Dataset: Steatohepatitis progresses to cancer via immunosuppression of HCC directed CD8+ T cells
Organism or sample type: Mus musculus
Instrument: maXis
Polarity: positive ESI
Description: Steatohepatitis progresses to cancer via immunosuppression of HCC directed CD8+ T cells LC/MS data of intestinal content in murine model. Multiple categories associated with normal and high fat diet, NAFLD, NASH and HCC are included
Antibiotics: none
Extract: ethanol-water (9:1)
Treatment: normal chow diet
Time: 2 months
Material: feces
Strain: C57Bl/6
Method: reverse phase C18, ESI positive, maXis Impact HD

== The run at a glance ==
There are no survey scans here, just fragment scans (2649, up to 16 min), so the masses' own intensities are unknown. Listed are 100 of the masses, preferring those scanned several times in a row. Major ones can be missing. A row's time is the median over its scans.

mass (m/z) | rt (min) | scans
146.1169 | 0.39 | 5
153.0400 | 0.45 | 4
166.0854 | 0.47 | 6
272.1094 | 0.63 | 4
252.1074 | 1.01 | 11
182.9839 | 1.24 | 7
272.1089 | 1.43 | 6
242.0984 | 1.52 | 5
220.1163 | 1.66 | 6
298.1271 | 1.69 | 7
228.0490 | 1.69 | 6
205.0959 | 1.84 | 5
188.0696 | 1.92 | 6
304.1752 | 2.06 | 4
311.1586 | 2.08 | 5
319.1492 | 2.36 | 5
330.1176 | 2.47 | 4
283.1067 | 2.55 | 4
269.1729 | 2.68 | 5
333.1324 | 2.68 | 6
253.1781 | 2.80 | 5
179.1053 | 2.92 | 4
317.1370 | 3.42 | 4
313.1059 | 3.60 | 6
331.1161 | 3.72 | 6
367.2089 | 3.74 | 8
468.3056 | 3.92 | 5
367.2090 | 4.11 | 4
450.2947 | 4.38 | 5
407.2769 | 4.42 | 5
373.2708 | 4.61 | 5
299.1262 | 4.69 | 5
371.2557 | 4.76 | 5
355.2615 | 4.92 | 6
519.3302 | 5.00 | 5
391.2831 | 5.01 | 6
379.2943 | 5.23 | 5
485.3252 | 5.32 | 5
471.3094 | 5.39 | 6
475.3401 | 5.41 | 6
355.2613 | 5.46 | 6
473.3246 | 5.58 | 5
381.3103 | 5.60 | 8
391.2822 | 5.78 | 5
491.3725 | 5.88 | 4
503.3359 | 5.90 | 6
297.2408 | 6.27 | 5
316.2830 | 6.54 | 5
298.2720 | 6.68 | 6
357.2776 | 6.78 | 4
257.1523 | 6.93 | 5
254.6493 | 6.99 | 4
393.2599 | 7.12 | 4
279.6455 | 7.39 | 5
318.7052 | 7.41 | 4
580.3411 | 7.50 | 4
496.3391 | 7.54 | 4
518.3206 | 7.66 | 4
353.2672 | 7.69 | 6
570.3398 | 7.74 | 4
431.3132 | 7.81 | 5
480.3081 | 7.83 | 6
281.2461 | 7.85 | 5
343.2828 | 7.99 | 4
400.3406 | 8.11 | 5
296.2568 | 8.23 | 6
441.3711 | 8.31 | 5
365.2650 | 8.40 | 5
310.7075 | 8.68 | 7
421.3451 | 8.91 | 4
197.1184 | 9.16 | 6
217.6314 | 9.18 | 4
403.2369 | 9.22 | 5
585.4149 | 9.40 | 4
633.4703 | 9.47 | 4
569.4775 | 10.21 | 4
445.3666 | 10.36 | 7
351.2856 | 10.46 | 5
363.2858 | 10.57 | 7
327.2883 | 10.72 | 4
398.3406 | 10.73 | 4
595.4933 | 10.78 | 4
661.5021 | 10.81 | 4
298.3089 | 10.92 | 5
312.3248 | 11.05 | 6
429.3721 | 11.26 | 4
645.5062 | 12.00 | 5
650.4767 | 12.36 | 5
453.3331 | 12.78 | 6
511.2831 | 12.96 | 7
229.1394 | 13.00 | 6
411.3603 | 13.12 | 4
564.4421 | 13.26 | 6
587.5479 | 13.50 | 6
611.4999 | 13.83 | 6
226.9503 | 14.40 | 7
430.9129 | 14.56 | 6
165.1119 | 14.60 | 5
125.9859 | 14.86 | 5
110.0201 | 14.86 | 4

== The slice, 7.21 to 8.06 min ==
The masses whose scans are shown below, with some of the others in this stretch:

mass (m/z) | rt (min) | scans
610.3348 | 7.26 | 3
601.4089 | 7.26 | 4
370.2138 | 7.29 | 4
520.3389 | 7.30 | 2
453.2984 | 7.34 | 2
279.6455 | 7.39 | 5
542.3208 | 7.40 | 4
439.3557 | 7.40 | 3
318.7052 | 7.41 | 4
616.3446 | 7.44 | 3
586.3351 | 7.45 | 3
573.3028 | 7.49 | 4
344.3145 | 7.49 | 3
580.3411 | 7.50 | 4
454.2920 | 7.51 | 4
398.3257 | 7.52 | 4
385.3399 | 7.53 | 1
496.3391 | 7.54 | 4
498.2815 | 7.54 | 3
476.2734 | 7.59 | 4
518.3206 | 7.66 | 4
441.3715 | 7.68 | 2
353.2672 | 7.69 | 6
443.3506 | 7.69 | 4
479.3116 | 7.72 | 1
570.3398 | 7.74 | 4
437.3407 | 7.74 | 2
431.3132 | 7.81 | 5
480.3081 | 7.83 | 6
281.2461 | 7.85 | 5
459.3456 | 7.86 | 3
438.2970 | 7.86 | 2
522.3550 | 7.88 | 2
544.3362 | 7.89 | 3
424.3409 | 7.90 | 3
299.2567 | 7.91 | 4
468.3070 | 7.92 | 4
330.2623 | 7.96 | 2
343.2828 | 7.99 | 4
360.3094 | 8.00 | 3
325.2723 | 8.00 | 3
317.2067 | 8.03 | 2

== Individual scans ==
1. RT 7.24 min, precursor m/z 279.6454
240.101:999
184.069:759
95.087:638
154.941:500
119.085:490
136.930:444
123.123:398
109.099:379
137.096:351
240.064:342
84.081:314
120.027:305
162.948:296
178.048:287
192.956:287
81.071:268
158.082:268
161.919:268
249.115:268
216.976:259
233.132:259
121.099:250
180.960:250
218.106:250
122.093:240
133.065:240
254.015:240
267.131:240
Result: No annotation.

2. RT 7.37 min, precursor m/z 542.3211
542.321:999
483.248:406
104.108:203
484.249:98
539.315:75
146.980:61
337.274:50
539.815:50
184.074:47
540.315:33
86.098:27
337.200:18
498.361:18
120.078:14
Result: Tentatively the lipid LPC 18:2 (C26H50NO7P, [M+Na]+). This scan alone may not settle the call.
Assigned peaks: 146.980 C2H5NaO4P+ | 337.274 C21H37O3+ | 483.248 C23H41NaO7P+ | 542.321 precursor

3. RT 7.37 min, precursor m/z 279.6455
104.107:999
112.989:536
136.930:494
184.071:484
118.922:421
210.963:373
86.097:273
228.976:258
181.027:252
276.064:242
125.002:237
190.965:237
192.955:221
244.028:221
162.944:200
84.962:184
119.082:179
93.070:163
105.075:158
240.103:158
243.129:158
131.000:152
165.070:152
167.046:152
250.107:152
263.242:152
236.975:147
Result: Unassigned.

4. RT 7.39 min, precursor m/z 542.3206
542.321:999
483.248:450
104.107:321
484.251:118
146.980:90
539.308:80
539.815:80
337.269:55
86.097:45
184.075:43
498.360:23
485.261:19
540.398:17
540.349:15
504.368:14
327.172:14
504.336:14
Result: Likely formula C26H50NO7P ([M+Na]+, ion C26H50NNaO7P+). Likely class: Glycerophospholipids.
Assigned peaks: 86.097 C5H12N+ | 104.107 C5H14NO+ | 146.980 C2H5NaO4P+ | 184.075 C12H10NO+ | 483.248 C23H41NaO7P+ | 485.261 C23H43NaO7P+ | 542.321 precursor

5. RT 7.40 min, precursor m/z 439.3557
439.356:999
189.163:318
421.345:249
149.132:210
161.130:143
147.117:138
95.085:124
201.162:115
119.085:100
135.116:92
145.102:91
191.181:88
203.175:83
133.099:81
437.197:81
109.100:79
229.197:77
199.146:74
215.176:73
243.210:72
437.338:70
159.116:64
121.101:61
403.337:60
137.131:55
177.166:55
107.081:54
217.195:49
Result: Composition C30H47O2+; not identified further.
Candidates for C30H48O3 [M+H-H2O]+, with the chance of each: Polpunonic acid, CC1C(=O)CCC2C1(C)CCC1C2(C)CCC2(C)C3CC(C)(C(=O)O)CCC3(C)CCC12C, p=0.07 | Ganoderique acid Z, CC(=CCCC(C)C1CCC2(C)C3=C(CCC12C)C1(C)CCC(O)C(C)(C)C1CC3)C(=O)O, p=0.04 | not listed, p=0.89
Assigned peaks: 95.085 C7H11+ | 109.100 C8H13+ | 119.085 C9H11+ | 121.101 C9H13+ | 133.099 C10H13+ | 135.116 C10H15+ | 137.131 C10H17+ | 145.102 C11H13+ | 147.117 C11H15+ | 149.132 C11H17+ | 159.116 C12H15+ | 189.163 C14H21+ | 199.146 C15H19+ | 201.162 C15H21+ | 215.176 C16H23+ | 217.195 C16H25+ | 243.210 C18H27+ | 403.337 C30H43+ | 421.345 C30H45O+ | 439.356 precursor

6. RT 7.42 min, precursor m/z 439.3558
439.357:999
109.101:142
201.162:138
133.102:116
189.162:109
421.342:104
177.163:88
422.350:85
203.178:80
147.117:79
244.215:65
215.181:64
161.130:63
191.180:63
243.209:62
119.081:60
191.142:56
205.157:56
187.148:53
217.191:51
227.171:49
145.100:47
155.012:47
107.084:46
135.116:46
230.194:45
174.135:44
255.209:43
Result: Composition C30H47O2+; not identified further.
Assigned peaks: 107.084 C8H11+ | 109.101 C8H13+ | 133.102 C10H13+ | 135.116 C10H15+ | 145.100 C11H13+ | 147.117 C11H15+ | 161.130 C12H17+ | 177.163 C13H21+ | 187.148 C14H19+ | 189.162 C14H21+ | 191.142 C13H19O+ | 201.162 C15H21+ | 203.178 C15H23+ | 205.157 C14H21O+ | 243.209 C18H27+ | 255.209 C19H27+ | 421.342 C30H45O+ | 439.357 precursor

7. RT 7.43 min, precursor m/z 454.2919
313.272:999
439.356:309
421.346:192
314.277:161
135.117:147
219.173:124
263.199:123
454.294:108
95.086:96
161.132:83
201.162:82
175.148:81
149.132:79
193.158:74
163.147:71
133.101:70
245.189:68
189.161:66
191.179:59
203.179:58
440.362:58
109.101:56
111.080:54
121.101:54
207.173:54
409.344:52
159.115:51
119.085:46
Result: Fragments are those of a lysophosphatidylethanolamine. Mass fits LPE 16:0, C21H44NO7P, as [M+H]+.
Assigned peaks: 95.086 C7H11+ | 109.101 C8H13+ | 111.080 C7H11O+ | 119.085 C9H11+ | 121.101 C9H13+ | 133.101 C10H13+ | 135.117 C10H15+ | 149.132 C11H17+ | 159.115 C12H15+ | 161.132 C12H17+ | 163.147 C12H19+ | 175.148 C13H19+ | 189.161 C14H21+ | 191.179 C14H23+ | 193.158 C13H21O+ | 201.162 C15H21+ | 203.179 C15H23+ | 207.173 C14H23O+ | 219.173 C15H23O+ | 245.189 C17H25O+ | 313.272 C19H37O3+ | 454.294 precursor

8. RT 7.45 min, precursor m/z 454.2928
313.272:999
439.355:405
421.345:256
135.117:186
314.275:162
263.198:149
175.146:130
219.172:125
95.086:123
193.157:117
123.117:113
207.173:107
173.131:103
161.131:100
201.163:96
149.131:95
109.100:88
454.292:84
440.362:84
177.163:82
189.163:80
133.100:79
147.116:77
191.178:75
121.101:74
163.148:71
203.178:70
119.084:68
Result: Fragments are those of a lysophosphatidylethanolamine. Mass fits LPE 16:0, C21H44NO7P, as [M+H]+.
Assigned peaks: 95.086 C7H11+ | 109.100 C8H13+ | 119.084 C9H11+ | 121.101 C9H13+ | 123.117 C9H15+ | 133.100 C10H13+ | 135.117 C10H15+ | 147.116 C11H15+ | 149.131 C11H17+ | 161.131 C12H17+ | 163.148 C12H19+ | 173.131 C13H17+ | 175.146 C13H19+ | 177.163 C13H21+ | 189.163 C14H21+ | 191.178 C14H23+ | 193.157 C13H21O+ | 201.163 C15H21+ | 203.178 C15H23+ | 207.173 C14H23O+ | 219.172 C15H23O+ | 313.272 C19H37O3+ | 454.292 precursor

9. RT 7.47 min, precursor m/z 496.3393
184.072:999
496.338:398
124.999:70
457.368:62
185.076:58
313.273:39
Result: Composition C24H51NO7P+; not identified further. Likely class: Glycerophospholipids.
Assigned peaks: 124.999 C2H6O4P+ | 184.072 C5H15NO4P+ | 496.338 precursor

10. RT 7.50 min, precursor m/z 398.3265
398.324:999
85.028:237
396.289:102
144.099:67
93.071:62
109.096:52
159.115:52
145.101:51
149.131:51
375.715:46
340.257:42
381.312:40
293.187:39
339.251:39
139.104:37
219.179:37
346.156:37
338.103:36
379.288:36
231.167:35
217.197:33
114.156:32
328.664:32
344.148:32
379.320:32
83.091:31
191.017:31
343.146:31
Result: Fragments are those of a acylcarnitine. Mass fits CAR 16:1, C23H43NO4, as [M+H]+.
Assigned peaks: 85.028 C4H5O2+ | 145.101 C11H13+ | 149.131 C11H17+ | 159.115 C12H15+ | 339.251 C20H35O4+ | 398.324 precursor

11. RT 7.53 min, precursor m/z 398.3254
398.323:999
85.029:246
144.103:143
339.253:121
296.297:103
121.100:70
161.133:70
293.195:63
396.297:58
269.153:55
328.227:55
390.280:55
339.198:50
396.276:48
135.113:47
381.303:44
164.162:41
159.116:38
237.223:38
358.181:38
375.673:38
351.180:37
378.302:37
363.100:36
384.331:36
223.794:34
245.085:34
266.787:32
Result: [M+H]+ of CAR 16:1, C23H43NO4 (rule-based lipid annotation).
Assigned peaks: 85.029 C4H5O2+ | 121.100 C9H13+ | 144.103 C7H14NO2+ | 159.116 C12H15+ | 161.133 C12H17+ | 339.253 C20H35O4+ | 398.323 precursor

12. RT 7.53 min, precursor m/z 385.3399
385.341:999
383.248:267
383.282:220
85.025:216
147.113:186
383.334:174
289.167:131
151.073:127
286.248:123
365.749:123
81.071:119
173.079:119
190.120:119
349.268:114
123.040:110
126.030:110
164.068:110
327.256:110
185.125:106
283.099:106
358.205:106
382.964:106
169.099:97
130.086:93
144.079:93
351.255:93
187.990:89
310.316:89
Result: Composition C22H45N2O3+; not identified further. This scan alone may not settle the call.

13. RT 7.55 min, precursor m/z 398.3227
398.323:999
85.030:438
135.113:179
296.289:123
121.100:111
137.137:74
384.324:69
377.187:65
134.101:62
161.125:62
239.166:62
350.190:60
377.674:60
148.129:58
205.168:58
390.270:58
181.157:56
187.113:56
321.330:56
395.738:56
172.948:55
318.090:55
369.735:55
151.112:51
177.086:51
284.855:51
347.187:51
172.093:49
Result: Tentative composition C23H44NO4+. This scan alone may not settle the call.

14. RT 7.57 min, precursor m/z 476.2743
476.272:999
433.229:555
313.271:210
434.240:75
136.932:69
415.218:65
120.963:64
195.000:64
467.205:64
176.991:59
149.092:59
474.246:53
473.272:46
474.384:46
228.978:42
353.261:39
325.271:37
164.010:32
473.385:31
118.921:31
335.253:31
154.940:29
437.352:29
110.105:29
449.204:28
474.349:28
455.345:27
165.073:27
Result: Level 3: C21H44NO7P | [M+Na]+ | LPE 16:0 or isomer. Belongs to lysophosphatidylethanolamine.
Assigned peaks: 176.991 C3H7NaO5P+ | 313.271 C19H37O3+ | 335.253 C19H36NaO3+ | 353.261 C19H38NaO4+ | 415.218 C19H37NaO6P+ | 433.229 C19H39NaO7P+ | 476.272 precursor

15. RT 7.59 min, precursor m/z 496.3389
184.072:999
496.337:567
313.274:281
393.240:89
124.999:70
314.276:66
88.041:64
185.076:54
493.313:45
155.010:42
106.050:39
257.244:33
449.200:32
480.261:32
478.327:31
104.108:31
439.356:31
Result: lysophosphatidylcholine; LPC 16:0; C24H50NO7P; [M+H]+.
Assigned peaks: 124.999 C2H6O4P+ | 155.010 C3H8O5P+ | 184.072 C5H15NO4P+ | 313.274 C19H37O3+ | 393.240 C19H38O6P+ | 496.337 precursor

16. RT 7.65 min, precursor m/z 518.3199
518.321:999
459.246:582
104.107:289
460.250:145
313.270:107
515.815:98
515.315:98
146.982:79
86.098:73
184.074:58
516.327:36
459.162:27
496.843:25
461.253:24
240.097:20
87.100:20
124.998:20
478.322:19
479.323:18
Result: C24H50NO7P, [M+Na]+: LPC 16:0 or an isomer (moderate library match). (lysophosphatidylcholine).
Assigned peaks: 104.107 C5H14NO+ | 146.982 C2H5NaO4P+ | 313.270 C19H37O3+ | 459.246 C21H41NaO7P+ | 518.321 precursor

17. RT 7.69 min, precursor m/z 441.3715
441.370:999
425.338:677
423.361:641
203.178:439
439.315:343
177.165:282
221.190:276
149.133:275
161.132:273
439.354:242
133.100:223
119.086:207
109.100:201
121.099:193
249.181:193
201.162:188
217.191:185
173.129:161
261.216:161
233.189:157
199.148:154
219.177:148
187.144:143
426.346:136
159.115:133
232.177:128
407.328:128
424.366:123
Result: Composition C30H49O2+; not identified further.
Assigned peaks: 109.100 C8H13+ | 119.086 C9H11+ | 133.100 C10H13+ | 149.133 C11H17+ | 159.115 C12H15+ | 161.132 C12H17+ | 199.148 C15H19+ | 201.162 C15H21+ | 203.178 C15H23+ | 221.190 C15H25O+ | 233.189 C16H25O+ | 407.328 C29H43O+ | 423.361 C30H47O+ | 425.338 C29H45O2+ | 441.370 precursor

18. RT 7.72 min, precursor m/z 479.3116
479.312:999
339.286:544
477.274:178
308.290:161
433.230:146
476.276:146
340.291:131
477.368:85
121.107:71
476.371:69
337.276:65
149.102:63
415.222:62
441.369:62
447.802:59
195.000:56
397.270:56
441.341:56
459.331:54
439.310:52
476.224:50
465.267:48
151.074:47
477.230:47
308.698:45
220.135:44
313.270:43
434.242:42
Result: Appears at about the same time as scan 16, and the two masses fit one molecule, C24H50NO7P, as [M+Na]+ there and [M+H-NH3]+ here. That would make the ion C24H48O7P+.

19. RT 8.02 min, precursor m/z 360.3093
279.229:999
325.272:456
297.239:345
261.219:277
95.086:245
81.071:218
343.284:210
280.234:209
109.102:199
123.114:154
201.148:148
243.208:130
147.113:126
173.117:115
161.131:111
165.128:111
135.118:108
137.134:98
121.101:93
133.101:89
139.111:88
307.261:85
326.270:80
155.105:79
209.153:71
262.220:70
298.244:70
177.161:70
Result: Likely formula C20H38O4 ([M+NH4]+, ion C20H42NO4+). Likely class: Fatty Acyls.
Assigned peaks: 81.071 C6H9+ | 95.086 C7H11+ | 109.102 C8H13+ | 121.101 C9H13+ | 133.101 C10H13+ | 139.111 C9H15O+ | 155.105 C9H15O2+ | 161.131 C12H17+ | 173.117 C9H17O3+ | 177.161 C13H21+ | 201.148 C11H21O3+ | 243.208 C18H27+ | 261.219 C18H29O+ | 279.229 C18H31O2+ | 297.239 C18H33O3+ | 307.261 C20H35O2+ | 325.272 C20H37O3+ | 326.270 C19H36NO3+ | 343.284 C20H39O4+

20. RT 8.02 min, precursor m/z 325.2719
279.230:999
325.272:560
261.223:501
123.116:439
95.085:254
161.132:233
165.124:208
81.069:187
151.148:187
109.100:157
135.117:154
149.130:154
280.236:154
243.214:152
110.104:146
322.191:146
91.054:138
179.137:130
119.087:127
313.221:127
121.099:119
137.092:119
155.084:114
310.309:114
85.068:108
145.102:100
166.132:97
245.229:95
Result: Appears at about the same time as scan 19, and together they fit one molecule, C20H38O4, as [M+NH4]+ there and [M+H-H2O]+ here. So this ion is probably C20H37O3+.
Assigned peaks: 81.069 C6H9+ | 91.054 C7H7+ | 95.085 C7H11+ | 109.100 C8H13+ | 121.099 C9H13+ | 123.116 C9H15+ | 135.117 C10H15+ | 145.102 C11H13+ | 149.130 C11H17+ | 151.148 C11H19+ | 161.132 C12H17+ | 261.223 C18H29O+ | 279.230 C18H31O2+ | 325.272 precursor

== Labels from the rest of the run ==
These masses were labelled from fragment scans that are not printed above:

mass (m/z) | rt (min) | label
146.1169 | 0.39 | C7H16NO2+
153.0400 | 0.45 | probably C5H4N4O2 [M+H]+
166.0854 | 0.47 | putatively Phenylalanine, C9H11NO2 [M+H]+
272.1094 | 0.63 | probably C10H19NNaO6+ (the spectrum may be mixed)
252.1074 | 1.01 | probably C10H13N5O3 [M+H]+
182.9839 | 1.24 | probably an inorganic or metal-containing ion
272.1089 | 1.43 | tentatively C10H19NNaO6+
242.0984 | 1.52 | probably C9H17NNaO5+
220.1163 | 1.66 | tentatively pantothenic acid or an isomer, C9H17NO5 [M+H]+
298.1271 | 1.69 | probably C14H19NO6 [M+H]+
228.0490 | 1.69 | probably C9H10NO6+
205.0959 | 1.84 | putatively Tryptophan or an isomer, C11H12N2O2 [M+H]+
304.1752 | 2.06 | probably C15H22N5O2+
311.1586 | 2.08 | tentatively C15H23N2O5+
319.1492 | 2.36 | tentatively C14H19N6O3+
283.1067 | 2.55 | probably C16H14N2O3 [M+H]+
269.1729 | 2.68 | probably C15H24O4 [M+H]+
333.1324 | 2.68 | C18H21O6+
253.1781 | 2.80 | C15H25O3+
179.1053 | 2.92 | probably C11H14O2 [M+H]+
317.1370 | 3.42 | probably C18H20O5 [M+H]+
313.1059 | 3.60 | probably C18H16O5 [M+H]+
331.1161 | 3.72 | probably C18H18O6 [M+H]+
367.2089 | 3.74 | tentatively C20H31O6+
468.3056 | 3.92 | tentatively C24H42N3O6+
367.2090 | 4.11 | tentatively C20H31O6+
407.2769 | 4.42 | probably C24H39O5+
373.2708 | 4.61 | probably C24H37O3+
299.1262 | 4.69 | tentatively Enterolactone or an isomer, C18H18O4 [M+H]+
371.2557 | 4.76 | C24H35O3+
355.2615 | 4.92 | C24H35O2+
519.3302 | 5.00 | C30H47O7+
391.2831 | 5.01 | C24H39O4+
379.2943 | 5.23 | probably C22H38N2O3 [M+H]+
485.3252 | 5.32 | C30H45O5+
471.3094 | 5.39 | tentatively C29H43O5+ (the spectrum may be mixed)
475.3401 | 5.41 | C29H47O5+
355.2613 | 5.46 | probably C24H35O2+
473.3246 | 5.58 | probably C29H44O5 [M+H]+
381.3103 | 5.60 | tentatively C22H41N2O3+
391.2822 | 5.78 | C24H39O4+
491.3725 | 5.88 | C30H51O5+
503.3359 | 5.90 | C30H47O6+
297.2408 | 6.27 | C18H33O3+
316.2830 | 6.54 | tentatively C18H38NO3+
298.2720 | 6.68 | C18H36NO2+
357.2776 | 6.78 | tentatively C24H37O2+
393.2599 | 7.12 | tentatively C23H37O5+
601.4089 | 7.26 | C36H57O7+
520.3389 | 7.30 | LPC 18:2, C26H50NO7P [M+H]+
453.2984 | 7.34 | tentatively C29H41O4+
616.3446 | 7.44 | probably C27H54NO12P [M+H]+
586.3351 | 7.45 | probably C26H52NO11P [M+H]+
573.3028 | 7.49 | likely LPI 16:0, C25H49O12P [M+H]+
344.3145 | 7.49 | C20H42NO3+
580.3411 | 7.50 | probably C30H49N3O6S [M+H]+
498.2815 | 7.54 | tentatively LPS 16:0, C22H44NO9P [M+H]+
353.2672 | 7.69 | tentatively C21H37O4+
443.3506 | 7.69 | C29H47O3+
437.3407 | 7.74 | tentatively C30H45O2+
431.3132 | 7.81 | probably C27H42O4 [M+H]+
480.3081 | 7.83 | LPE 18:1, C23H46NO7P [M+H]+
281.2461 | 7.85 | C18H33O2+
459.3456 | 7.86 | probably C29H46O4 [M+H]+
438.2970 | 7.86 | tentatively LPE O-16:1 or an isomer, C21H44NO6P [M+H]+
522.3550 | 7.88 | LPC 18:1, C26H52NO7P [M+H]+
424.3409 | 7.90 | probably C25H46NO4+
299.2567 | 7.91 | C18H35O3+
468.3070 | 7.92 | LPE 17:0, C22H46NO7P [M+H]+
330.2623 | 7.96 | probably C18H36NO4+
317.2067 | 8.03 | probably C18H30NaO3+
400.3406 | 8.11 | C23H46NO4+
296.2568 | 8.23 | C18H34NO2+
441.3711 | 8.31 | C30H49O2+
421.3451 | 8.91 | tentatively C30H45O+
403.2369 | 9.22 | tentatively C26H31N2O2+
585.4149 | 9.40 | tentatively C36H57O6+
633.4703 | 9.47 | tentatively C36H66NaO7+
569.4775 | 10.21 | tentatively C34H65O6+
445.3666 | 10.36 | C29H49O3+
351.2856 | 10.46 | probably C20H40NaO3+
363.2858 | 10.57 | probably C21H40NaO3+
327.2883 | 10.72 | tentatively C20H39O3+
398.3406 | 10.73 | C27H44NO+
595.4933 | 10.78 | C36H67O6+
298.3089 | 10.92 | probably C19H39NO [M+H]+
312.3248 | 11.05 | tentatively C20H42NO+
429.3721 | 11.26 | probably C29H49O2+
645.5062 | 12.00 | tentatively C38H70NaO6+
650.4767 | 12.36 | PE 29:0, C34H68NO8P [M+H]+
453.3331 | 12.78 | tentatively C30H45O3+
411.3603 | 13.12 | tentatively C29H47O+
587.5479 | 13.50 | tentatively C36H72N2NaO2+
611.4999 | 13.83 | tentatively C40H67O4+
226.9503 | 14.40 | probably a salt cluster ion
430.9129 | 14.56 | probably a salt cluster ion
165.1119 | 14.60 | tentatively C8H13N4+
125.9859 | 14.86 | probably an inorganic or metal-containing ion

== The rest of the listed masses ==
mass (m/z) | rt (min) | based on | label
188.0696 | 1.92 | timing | probably [M+H-NH3]+ of the molecule that gives 205.0959 (putatively Tryptophan or an isomer)
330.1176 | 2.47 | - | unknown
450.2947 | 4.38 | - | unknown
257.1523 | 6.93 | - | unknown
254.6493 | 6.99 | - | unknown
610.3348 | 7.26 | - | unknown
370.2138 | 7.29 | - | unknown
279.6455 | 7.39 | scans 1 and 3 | unknown
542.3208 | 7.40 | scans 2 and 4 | tentatively LPC 18:2, C26H50NO7P [M+Na]+
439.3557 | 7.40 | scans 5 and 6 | C30H47O2+
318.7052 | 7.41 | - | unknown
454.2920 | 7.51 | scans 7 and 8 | LPE 16:0, C21H44NO7P [M+H]+
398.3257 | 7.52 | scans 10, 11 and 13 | CAR 16:1, C23H43NO4 [M+H]+
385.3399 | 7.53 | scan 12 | probably C22H45N2O3+
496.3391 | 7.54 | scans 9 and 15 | LPC 16:0, C24H50NO7P [M+H]+
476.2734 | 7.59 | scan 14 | tentatively LPE 16:0 or an isomer, C21H44NO7P [M+Na]+
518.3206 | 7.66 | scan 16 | tentatively LPC 16:0 or an isomer, C24H50NO7P [M+Na]+
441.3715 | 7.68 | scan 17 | C30H49O2+
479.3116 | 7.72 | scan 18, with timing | probably [M+H-NH3]+ of the molecule that gives 518.3206 (tentatively LPC 16:0 or an isomer)
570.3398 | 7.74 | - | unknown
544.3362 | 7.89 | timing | probably [M+Na]+ of the molecule that gives 522.3550 (LPC 18:1)
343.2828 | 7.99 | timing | probably [M+H]+ of the molecule that gives 360.3094 (C20H38O4)
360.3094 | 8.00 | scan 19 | probably C20H38O4 [M+NH4]+
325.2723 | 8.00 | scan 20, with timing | probably [M+H-H2O]+ of the molecule that gives 360.3094 (C20H38O4)
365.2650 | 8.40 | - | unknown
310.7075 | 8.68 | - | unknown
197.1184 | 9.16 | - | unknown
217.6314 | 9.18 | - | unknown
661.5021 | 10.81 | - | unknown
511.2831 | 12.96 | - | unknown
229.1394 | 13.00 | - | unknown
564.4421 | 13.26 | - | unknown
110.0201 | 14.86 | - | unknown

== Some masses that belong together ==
- At 1.84 min, 2 masses probably come from one molecule, putatively Tryptophan or an isomer (C11H12N2O2): 205.0959 [M+H]+ and 188.0696 [M+H-NH3]+.
- At 7.66 min, 2 masses probably come from one molecule, tentatively LPC 16:0 or an isomer (C24H50NO7P): 518.3206 [M+Na]+ and 479.3116 [M+H-NH3]+.
- At 7.88 min, 2 masses probably come from one molecule, LPC 18:1 (C26H52NO7P): 522.3550 [M+H]+ and 544.3362 [M+Na]+.
- At 8.00 min, 3 masses probably come from one molecule, C20H38O4: 360.3094 [M+NH4]+, 343.2828 [M+H]+ and 325.2723 [M+H-H2O]+.